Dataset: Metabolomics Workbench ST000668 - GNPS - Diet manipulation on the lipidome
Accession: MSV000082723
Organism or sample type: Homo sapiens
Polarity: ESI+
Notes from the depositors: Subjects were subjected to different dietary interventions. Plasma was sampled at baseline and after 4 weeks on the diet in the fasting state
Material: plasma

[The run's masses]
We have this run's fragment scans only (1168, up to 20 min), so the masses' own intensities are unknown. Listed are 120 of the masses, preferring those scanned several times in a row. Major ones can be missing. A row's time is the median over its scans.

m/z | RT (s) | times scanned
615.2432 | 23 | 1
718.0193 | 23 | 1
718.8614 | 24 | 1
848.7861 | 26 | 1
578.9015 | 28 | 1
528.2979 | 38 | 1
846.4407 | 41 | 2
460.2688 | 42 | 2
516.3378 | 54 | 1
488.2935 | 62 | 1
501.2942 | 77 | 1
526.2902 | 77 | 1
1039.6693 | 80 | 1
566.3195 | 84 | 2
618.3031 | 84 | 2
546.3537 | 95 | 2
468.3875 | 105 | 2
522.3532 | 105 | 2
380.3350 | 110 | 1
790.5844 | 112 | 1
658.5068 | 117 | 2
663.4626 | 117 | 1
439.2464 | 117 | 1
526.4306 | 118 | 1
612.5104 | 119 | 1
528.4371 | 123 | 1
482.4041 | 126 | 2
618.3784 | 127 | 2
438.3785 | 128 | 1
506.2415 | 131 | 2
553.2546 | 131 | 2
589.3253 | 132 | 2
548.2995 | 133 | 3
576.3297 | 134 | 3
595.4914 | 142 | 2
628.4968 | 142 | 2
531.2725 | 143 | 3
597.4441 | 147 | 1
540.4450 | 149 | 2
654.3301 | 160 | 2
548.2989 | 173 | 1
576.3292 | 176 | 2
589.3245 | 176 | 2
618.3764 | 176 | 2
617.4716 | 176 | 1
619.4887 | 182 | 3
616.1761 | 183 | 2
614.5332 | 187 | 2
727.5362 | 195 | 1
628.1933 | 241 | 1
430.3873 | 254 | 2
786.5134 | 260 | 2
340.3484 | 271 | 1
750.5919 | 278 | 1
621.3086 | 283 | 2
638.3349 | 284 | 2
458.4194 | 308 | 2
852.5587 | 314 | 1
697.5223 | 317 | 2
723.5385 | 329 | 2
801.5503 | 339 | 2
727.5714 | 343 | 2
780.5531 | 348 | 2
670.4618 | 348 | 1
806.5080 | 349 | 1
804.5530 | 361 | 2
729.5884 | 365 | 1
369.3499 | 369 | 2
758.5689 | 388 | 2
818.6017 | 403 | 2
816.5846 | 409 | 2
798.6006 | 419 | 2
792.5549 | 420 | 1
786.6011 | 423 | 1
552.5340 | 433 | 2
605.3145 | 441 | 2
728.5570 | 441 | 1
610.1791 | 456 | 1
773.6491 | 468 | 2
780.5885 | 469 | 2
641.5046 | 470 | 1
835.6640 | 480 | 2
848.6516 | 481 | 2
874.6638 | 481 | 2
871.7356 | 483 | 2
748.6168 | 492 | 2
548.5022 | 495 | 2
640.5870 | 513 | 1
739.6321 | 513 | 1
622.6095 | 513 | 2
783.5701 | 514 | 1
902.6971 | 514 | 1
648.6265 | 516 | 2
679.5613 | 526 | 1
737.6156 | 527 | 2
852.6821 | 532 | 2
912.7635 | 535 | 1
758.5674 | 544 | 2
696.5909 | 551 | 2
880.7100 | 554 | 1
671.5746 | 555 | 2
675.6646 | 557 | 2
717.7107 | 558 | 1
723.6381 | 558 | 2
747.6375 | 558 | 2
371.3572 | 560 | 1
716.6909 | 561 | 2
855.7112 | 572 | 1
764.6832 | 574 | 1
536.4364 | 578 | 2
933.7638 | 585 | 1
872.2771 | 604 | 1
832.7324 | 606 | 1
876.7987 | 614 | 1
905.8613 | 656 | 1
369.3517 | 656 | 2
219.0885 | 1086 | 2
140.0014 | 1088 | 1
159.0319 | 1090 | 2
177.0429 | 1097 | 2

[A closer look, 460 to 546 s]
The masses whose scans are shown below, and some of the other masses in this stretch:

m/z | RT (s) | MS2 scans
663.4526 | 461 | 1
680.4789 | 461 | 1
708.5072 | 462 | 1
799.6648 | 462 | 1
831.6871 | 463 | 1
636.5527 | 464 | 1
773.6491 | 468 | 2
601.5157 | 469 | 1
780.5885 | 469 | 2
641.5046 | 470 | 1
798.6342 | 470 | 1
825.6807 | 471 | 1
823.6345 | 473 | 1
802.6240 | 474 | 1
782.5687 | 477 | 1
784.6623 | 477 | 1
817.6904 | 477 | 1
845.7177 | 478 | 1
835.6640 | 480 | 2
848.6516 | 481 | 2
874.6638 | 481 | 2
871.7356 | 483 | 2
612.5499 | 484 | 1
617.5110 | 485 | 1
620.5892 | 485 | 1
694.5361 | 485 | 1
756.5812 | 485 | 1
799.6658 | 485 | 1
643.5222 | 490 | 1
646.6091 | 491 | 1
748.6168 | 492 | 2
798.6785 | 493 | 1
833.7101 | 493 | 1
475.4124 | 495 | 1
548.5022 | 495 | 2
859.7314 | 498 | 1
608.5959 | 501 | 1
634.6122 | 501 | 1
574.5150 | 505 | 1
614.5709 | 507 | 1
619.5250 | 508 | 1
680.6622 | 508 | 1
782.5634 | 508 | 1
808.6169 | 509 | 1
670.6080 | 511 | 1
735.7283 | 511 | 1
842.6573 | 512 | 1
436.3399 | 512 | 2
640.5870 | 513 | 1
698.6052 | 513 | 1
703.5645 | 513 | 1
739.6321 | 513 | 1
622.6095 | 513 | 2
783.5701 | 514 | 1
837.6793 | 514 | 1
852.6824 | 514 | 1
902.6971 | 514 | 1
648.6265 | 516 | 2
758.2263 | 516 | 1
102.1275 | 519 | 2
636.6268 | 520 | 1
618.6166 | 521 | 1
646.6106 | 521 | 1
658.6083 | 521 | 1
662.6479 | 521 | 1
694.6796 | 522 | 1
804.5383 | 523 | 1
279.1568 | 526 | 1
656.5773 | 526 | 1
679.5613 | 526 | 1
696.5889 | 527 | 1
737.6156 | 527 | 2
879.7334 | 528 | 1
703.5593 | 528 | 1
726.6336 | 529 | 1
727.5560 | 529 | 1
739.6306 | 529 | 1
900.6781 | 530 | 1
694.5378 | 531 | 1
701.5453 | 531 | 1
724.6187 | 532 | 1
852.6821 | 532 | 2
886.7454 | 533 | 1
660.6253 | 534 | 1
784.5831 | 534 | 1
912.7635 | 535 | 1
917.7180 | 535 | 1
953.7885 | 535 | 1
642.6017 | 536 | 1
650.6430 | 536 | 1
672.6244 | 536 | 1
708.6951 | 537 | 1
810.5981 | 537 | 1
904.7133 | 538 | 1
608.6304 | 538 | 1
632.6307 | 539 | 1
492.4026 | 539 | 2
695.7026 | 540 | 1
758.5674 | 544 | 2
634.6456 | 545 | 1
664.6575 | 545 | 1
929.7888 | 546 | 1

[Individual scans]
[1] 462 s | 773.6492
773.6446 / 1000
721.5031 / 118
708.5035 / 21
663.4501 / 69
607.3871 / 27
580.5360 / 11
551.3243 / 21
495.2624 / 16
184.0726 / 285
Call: sphingomyelin; SM 39:1;O2; C44H89N2O6P; [M+H]+.
Annotated peaks: 184.0726: C5H15NO4P+ | 773.6446: precursor

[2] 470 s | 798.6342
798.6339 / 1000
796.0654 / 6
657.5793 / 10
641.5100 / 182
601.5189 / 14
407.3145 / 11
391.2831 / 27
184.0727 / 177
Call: Lipid: PC O-38:3 (C46H88NO7P, [M+H]+).
Annotated peaks: 184.0727: C5H15NO4P+ | 391.2831: C24H39O4+ | 407.3145: C25H43O4+ | 601.5189: C39H69O4+ | 657.5793: C43H77O4+ | 798.6339: precursor

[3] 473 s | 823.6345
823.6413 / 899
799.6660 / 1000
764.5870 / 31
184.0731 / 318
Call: Best ion formula, uncertain: C48H89NO7P+. What was isolated is the M+1 isotope of that ion.

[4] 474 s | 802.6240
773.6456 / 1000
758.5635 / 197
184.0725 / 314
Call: Best ion formula, uncertain: C45H89NO8P+. A better scan would help confirm this. Much of the strong signal is not assigned to this ion.

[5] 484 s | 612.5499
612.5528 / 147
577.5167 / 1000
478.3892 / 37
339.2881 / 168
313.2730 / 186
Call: Ion C37H74NO5+, likely [M+NH4]+ of C37H70O5; structure open. Likely class: Glycerolipids.
Annotated peaks: 313.2730: C19H37O3+ | 339.2881: C21H39O3+ | 577.5167: C37H69O4+ | 612.5528: precursor

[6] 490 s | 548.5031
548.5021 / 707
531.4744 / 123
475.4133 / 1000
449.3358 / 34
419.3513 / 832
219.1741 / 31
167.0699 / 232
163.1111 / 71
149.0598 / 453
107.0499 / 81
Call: Ion formula C35H66NO3+; adduct and structure open. Likely class: Fatty Acyls.
Annotated peaks: 107.0499: C7H7O+ | 149.0598: C9H9O2+ | 163.1111: C11H15O+ | 167.0699: C9H11O3+ | 419.3513: C27H47O3+ | 475.4133: C31H55O3+ | 531.4744: C35H63O3+ | 548.5021: precursor

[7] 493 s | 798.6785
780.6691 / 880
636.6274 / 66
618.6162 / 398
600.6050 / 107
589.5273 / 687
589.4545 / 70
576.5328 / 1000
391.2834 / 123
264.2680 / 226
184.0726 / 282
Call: Lipid HexCer 41:1;O2 (C47H91NO8, [M+H]+); chains and positions are not fixed.
Annotated peaks: 264.2680: C18H34N+ | 391.2834: C24H39O4+ | 576.5328: C37H70NO3+ | 600.6050: C41H78NO+ | 618.6162: C41H80NO2+ | 636.6274: C41H82NO3+ | 780.6691: C47H90NO7+

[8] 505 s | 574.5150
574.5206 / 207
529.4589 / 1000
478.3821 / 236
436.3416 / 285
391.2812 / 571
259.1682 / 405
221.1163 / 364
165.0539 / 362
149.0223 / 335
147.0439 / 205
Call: Ion C37H68NO3+, likely [M+NH4]+ of C37H64O3; structure open.
Candidates for C37H64O3 [M+NH4]+, with the chance of each: CCCCCCCCCCCCCCCCCCCCOC(=O)C=Cc1cc(C(C)(C)C)c(O)c(C(C)(C)C)c1 (in silico) 0.20 | other 0.80
Annotated peaks: 147.0439: C9H7O2+ | 149.0223: C8H5O3+ | 165.0539: C9H9O3+ | 221.1163: C13H17O3+ | 259.1682: C17H23O2+ | 529.4589: C35H61O3+ | 574.5206: precursor

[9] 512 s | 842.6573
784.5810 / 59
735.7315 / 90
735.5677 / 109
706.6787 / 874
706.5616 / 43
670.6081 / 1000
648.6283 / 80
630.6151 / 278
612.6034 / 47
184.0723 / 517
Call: [M+H]+ of PC 40:2, C48H92NO8P (rule-based lipid annotation).
Annotated peaks: 184.0723: C5H15NO4P+ | 612.6034: C42H78NO+ | 648.6283: C42H82NO3+ | 670.6081: C44H80NO3+ | 784.5810: C44H83NO8P+

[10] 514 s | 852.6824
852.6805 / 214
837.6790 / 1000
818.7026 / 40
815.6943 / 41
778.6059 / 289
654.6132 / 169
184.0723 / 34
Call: Best ion formula, uncertain: C50H95NO7P+. A better scan would help confirm this.

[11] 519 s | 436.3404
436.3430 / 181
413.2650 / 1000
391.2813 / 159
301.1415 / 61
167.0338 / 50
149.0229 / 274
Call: Ion formula C26H46NO4+; adduct and structure open. A better scan would help confirm this. Much of the strong signal is not assigned to this ion.

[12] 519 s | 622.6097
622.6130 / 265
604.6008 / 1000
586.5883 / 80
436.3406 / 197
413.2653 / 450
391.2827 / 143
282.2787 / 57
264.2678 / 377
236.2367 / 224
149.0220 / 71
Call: ceramide; Cer 40:1;O2; C40H79NO3; [M+H]+.
Annotated peaks: 236.2367: C16H30N+ | 264.2678: C18H34N+ | 282.2787: C18H36NO+ | 586.5883: C40H76NO+ | 604.6008: C40H78NO2+ | 622.6130: precursor

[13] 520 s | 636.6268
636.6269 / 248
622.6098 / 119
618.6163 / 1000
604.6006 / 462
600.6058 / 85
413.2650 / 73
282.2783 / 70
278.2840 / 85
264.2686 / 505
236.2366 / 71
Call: ceramide; Cer 18:1;O2/23:0; C41H81NO3; [M+H]+.
Annotated peaks: 236.2366: C16H30N+ | 264.2686: C18H34N+ | 278.2840: C19H36N+ | 282.2783: C18H36NO+ | 600.6058: C41H78NO+ | 604.6006: C40H78NO2+ | 618.6163: C41H80NO2+ | 622.6098: C40H80NO3+ | 636.6269: precursor

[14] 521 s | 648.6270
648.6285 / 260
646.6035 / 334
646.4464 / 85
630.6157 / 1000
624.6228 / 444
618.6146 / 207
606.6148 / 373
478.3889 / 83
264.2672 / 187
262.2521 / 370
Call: A weak lead: Cer 42:2;O2, C42H81NO3, [M+H]+.
Annotated peaks: 262.2521: C18H32N+ | 264.2672: C18H34N+ | 606.6148: C40H80NO2+ | 618.6146: C41H80NO2+ | 630.6157: C42H80NO2+ | 648.6285: precursor

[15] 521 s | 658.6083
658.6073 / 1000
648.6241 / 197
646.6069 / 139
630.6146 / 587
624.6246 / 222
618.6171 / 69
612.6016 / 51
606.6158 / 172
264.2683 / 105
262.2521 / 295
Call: Appears at about the same time as scan 13, and together they fit one molecule, C41H81NO3, as [M+H]+ there and [M+Na]+ here. A weak lead: Cer 41:1;O2, C41H81NO3, [M+Na]+.
Annotated peaks: 606.6158: C40H80NO2+ | 612.6016: C40H79NNaO+ | 630.6146: C40H81NNaO2+ | 658.6073: precursor

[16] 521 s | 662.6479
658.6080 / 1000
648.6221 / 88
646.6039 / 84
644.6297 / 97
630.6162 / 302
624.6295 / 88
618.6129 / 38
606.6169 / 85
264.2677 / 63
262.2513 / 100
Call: Likely inorganic or metal-containing ion.

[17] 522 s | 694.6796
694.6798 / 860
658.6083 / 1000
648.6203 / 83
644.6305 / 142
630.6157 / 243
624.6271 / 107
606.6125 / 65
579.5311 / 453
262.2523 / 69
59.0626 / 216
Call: Likely inorganic or metal-containing ion.

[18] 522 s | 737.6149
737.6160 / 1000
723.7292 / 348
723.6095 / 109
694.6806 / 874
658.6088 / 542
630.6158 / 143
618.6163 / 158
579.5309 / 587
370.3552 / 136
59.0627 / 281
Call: Best ion formula, uncertain: C47H81N2O4+. This ion alone may not settle the call.

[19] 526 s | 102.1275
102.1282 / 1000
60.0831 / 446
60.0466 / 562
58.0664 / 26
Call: Best ion formula, uncertain: C6H16N+.

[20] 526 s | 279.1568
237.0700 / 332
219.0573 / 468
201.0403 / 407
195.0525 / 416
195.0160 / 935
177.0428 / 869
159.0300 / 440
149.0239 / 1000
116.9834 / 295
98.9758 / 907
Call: Ion formula C16H23O4+; adduct and structure open. A better scan would help confirm this. Much of the strong signal is not assigned to this ion.

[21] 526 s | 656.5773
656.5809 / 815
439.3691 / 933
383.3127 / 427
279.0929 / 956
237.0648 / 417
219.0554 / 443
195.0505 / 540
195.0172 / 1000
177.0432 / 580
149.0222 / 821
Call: Best ion formula, uncertain: C39H78NO6+. A better scan would help confirm this.

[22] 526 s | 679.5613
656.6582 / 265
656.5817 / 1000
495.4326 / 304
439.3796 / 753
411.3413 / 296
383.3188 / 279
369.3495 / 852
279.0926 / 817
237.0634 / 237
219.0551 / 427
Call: Ion formula C45H75O4+; adduct and structure open. A better scan would help confirm this. Much of the strong signal is not assigned to this ion.

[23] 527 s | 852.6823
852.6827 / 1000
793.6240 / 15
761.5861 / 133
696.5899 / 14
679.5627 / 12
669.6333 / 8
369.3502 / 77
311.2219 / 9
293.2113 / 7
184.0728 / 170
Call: [M+H]+ of PC O-42:4, C50H94NO7P (rule-based lipid annotation).
Annotated peaks: 184.0728: C5H15NO4P+ | 293.2113: C18H29O3+ | 311.2219: C18H31O4+ | 369.3502: C27H45+ | 679.5627: C38H80O7P+ | 696.5899: C38H83NO7P+ | 852.6827: precursor

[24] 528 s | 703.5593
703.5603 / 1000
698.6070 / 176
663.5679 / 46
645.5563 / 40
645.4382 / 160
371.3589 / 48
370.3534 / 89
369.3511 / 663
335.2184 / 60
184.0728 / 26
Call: Best ion formula, uncertain: C45H76NaO4+.

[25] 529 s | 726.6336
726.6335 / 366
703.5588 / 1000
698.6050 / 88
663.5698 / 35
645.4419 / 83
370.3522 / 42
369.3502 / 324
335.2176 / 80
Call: Best ion formula, uncertain: C47H84NO4+. A better scan would help confirm this. Much of the strong signal is not assigned to this ion.

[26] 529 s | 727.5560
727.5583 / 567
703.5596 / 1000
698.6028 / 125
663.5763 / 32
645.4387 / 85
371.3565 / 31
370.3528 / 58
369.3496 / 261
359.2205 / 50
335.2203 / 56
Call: Best ion formula, uncertain: C47H76NaO4+. This ion alone may not settle the call.

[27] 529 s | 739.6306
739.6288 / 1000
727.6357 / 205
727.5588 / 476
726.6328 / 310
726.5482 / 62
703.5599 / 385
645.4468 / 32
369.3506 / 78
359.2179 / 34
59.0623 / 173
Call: Best ion formula, uncertain: C47H83N2O4+. This ion alone may not settle the call.

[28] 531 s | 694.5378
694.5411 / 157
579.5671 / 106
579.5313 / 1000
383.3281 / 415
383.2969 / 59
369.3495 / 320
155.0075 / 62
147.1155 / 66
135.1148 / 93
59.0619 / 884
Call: Ion formula C37H77NO8P+; adduct and structure open.

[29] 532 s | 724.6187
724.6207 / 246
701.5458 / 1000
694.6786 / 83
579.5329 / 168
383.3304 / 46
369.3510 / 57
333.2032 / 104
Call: Ion C47H82NO4+, likely [M+NH4]+ of C47H78O4; structure open. Much of the strong signal is not assigned to this ion.

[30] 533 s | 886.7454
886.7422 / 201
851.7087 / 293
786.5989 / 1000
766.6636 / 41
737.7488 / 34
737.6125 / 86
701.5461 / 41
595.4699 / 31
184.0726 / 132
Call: Ion formula C55H100NO7+; adduct and structure open. A better scan would help confirm this. Much of the strong signal is not assigned to this ion.

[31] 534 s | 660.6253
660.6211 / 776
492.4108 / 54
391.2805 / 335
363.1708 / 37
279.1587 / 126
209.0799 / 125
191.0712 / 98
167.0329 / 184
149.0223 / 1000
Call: Ion formula C41H83NNaO3+; adduct and structure open. This ion alone may not settle the call.

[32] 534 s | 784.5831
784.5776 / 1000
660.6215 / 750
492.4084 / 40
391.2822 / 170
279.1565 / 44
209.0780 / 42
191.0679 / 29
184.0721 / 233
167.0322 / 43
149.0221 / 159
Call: Ion C44H83NO8P+, likely [M+H]+ of C44H82NO8P; structure open.
Annotated peaks: 149.0221: C8H5O3+ | 167.0322: C8H7O4+ | 184.0721: C5H15NO4P+ | 279.1565: C16H23O4+ | 391.2822: C24H39O4+ | 784.5776: precursor

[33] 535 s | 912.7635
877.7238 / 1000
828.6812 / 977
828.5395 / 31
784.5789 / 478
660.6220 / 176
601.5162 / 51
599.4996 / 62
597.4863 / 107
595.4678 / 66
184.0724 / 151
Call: Ion formula C57H102NO7+; adduct and structure open. Likely class: Glycerolipids. A better scan would help confirm this.
Annotated peaks: 595.4678: C39H63O4+ | 597.4863: C39H65O4+ | 599.4996: C39H67O4+ | 601.5162: C39H69O4+ | 828.6812: C55H90NO4+ | 877.7238: C57H97O6+

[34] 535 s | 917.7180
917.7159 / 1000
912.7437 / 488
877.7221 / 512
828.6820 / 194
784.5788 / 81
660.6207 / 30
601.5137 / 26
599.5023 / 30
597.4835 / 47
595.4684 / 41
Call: Best ion formula, uncertain: C57H98NaO7+.

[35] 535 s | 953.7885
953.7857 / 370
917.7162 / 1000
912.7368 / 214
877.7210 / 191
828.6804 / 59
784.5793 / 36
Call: Best ion formula, uncertain: C59H105N2O7+. This ion alone may not settle the call. Much of the strong signal is not assigned to this ion.

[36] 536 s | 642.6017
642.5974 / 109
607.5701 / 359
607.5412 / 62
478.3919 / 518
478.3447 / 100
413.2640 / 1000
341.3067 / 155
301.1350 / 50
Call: Ion formula C39H80NO5+; adduct and structure open. A better scan would help confirm this. Much of the strong signal is not assigned to this ion.

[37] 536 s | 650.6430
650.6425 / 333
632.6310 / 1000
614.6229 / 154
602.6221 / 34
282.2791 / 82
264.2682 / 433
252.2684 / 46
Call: Cer 18:1;O2/24:0, C42H83NO3, [M+H]+; ceramide by its class-specific fragments.
Annotated peaks: 252.2684: C17H34N+ | 264.2682: C18H34N+ | 282.2791: C18H36NO+ | 614.6229: C42H80NO+ | 632.6310: C42H82NO2+ | 650.6425: precursor

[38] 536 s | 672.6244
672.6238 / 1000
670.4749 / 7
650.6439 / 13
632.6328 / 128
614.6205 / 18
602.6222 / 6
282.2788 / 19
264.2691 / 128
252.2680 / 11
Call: Appears at about the same time as scan 37, and together they fit one molecule, C42H83NO3, as [M+H]+ there and [M+Na]+ here. That would make the ion C42H83NNaO3+.
Annotated peaks: 252.2680: C17H34N+ | 264.2691: C18H34N+ | 282.2788: C18H36NO+ | 672.6238: precursor

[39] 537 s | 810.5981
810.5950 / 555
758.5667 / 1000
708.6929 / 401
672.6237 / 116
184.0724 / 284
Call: Ion C46H85NO8P+, likely [M+H]+ of C46H84NO8P; structure open. Likely class: Glycerophospholipids.
Annotated peaks: 184.0724: C5H15NO4P+ | 758.5667: C42H81NO8P+ | 810.5950: precursor

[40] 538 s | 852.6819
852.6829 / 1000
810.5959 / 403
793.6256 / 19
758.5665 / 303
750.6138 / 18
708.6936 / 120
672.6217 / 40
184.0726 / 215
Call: Level 3: PC O-42:4 | C50H94NO7P | [M+H]+.
Annotated peaks: 184.0726: C5H15NO4P+ | 750.6138: C45H85NO5P+ | 852.6829: precursor

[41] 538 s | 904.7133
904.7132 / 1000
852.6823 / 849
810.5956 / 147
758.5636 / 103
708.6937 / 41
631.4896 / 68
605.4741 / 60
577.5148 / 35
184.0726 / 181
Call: A weak lead: PC O-46:6, C54H98NO7P, [M+H]+.
Annotated peaks: 184.0726: C5H15NO4P+ | 852.6823: C50H95NO7P+ | 904.7132: precursor

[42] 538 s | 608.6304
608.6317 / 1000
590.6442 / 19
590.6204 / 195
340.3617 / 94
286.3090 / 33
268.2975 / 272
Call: Ion C40H82NO2+, likely [M+H]+ of C40H81NO2; structure open.
Annotated peaks: 268.2975: C18H38N+ | 286.3090: C18H40NO+ | 590.6204: C40H80NO+ | 608.6317: precursor

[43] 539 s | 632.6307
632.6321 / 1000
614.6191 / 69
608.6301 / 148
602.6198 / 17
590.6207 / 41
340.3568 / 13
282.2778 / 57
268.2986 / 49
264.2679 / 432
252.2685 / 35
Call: Elutes with scan 37, and the two masses fit one molecule, C42H83NO3, as [M+H]+ there and [M+H-H2O]+ here. That would make the ion C42H82NO2+.
Annotated peaks: 252.2685: C17H34N+ | 264.2679: C18H34N+ | 268.2986: C18H38N+ | 282.2778: C18H36NO+ | 590.6207: C40H80NO+ | 614.6191: C42H80NO+ | 632.6321: precursor

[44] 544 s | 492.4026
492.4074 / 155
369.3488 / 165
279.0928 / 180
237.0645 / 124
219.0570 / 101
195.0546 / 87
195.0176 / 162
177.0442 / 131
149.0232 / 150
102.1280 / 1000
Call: Best ion formula, uncertain: C30H54NO4+. A better scan would help confirm this.
Annotated peaks: 149.0232: C8H5O3+ | 369.3488: C27H45+ | 492.4074: precursor

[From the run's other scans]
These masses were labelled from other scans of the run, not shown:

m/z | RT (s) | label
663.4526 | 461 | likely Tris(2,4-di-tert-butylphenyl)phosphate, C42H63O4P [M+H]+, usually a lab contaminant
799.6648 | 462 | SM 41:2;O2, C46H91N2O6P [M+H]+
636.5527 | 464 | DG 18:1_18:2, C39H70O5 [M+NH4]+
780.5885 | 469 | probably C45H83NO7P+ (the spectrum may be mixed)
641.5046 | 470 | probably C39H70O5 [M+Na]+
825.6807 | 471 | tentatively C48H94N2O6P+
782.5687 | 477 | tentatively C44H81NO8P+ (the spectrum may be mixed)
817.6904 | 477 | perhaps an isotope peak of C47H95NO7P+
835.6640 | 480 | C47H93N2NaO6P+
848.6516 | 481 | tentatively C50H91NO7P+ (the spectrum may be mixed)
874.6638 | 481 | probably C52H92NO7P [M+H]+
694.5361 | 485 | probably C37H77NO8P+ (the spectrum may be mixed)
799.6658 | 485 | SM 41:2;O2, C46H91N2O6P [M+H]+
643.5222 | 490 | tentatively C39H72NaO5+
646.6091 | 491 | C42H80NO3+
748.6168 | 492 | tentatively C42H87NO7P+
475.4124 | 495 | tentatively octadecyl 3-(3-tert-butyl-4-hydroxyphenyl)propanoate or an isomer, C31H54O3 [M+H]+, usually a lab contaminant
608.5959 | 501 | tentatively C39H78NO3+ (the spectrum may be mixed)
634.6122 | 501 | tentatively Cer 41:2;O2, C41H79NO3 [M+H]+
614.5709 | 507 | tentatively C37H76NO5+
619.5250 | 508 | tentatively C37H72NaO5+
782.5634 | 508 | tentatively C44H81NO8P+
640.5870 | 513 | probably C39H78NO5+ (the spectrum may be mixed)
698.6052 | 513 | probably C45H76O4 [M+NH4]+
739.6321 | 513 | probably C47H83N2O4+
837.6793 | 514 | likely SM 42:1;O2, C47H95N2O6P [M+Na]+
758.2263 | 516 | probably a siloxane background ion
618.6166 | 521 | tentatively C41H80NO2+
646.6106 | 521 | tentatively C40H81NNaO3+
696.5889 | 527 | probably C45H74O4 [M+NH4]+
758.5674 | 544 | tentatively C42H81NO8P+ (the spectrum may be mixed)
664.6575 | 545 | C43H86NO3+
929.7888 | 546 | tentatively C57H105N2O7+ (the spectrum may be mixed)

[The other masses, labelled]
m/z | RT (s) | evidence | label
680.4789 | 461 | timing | probably [M+NH4]+ of the molecule that gives 663.4526 (likely Tris(2,4-di-tert-butylphenyl)phosphate), usually a lab contaminant
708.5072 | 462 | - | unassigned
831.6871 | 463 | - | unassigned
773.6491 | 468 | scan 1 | SM 39:1;O2, C44H89N2O6P [M+H]+
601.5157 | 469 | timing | probably [M+H-H2O]+ of the molecule that gives 641.5046 (C39H70O5)
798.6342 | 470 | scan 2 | PC O-38:3, C46H88NO7P [M+H]+
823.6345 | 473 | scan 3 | perhaps an isotope peak of C48H89NO7P+
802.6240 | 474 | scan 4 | tentatively C45H89NO8P+ (the spectrum may be mixed)
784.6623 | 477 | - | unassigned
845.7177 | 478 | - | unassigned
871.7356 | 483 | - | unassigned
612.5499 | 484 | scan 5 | probably C37H70O5 [M+NH4]+
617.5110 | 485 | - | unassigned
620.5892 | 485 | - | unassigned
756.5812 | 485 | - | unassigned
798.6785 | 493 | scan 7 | HexCer 41:1;O2, C47H91NO8 [M+H]+
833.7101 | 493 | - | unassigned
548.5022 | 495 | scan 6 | C35H66NO3+
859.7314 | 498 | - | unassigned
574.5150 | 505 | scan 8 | probably C37H64O3 [M+NH4]+
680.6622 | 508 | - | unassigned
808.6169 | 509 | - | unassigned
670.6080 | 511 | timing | probably [M+Na]+ of the molecule that gives 648.6265 (tentatively Cer 42:2;O2)
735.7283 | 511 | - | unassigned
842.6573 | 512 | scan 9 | PC 40:2, C48H92NO8P [M+H]+
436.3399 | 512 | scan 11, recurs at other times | probably C26H46NO4+ (the spectrum may be mixed) (perhaps background, or a peak's tail)
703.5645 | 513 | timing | probably [M+Na]+ of the molecule that gives 698.6052 (C45H76O4)
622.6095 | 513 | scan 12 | Cer 40:1;O2, C40H79NO3 [M+H]+
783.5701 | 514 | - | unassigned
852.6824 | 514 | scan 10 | tentatively C50H95NO7P+
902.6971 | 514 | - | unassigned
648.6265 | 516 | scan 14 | tentatively Cer 42:2;O2, C42H81NO3 [M+H]+
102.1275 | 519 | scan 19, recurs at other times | tentatively C6H16N+ (perhaps background, or a peak's tail)
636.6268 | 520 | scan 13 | Cer 18:1;O2/23:0, C41H81NO3 [M+H]+
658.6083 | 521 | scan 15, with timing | probably [M+Na]+ of the molecule that gives 636.6268 (Cer 18:1;O2/23:0)
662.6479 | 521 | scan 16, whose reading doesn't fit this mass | unassigned
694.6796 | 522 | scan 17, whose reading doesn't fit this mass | unassigned
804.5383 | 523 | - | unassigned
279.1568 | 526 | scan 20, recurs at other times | probably C16H23O4+ (the spectrum may be mixed) (perhaps background, or a peak's tail)
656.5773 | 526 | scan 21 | tentatively C39H78NO6+
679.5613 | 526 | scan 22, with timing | probably [M+H]+ of the molecule that gives 696.5889 (C45H74O4)
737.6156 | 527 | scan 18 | tentatively C47H81N2O4+
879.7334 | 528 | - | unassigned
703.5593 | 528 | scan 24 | tentatively C45H76NaO4+
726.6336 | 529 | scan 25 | tentatively C47H84NO4+ (the spectrum may be mixed)
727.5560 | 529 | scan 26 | tentatively C47H76NaO4+
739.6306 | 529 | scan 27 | tentatively C47H83N2O4+
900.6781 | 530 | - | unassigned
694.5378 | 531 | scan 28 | probably C37H77NO8P+
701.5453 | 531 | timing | probably [M+Na]+ of the molecule that gives 696.5889 (C45H74O4)
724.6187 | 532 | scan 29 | probably C47H78O4 [M+NH4]+ (the spectrum may be mixed)
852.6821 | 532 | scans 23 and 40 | PC O-42:4, C50H94NO7P [M+H]+
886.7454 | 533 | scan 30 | probably C55H100NO7+ (the spectrum may be mixed)
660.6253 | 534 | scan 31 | probably C41H83NNaO3+
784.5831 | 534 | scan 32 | probably C44H82NO8P [M+H]+
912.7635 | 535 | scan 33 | probably C57H102NO7+
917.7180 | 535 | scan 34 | tentatively C57H98NaO7+
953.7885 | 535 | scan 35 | tentatively C59H105N2O7+ (the spectrum may be mixed)
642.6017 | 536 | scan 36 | probably C39H80NO5+ (the spectrum may be mixed)
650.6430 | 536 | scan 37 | Cer 18:1;O2/24:0, C42H83NO3 [M+H]+
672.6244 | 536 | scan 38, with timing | probably [M+Na]+ of the molecule that gives 650.6430 (Cer 18:1;O2/24:0)
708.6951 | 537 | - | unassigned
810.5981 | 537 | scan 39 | probably C46H84NO8P [M+H]+
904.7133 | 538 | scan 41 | tentatively PC O-46:6, C54H98NO7P [M+H]+
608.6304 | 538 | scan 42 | probably C40H81NO2 [M+H]+
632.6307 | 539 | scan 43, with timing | probably [M+H-H2O]+ of the molecule that gives 650.6430 (Cer 18:1;O2/24:0)
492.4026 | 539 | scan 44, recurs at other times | tentatively C30H54NO4+ (perhaps background, or a peak's tail)
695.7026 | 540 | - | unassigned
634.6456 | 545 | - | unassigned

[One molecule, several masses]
- At 461 s, 2 masses probably come from one molecule, likely Tris(2,4-di-tert-butylphenyl)phosphate (C42H63O4P), usually a lab contaminant: 663.4526 [M+H]+ and 680.4789 [M+NH4]+.
- At 470 s, 2 masses probably come from one molecule, C39H70O5: 641.5046 [M+Na]+ and 601.5157 [M+H-H2O]+.
- At 513 s, 2 masses probably come from one molecule, C45H76O4: 698.6052 [M+NH4]+ and 703.5645 [M+Na]+.
- At 516 s, 2 masses probably come from one molecule, tentatively Cer 42:2;O2 (C42H81NO3): 648.6265 [M+H]+ and 670.6080 [M+Na]+.
- At 520 s, 2 masses probably come from one molecule, Cer 18:1;O2/23:0 (C41H81NO3): 636.6268 [M+H]+ and 658.6083 [M+Na]+.
- At 527 s, 3 masses probably come from one molecule, C45H74O4: 696.5889 [M+NH4]+, 679.5613 [M+H]+ and 701.5453 [M+Na]+.
- At 536 s, 3 masses probably come from one molecule, Cer 18:1;O2/24:0 (C42H83NO3): 650.6430 [M+H]+, 672.6244 [M+Na]+ and 632.6307 [M+H-H2O]+.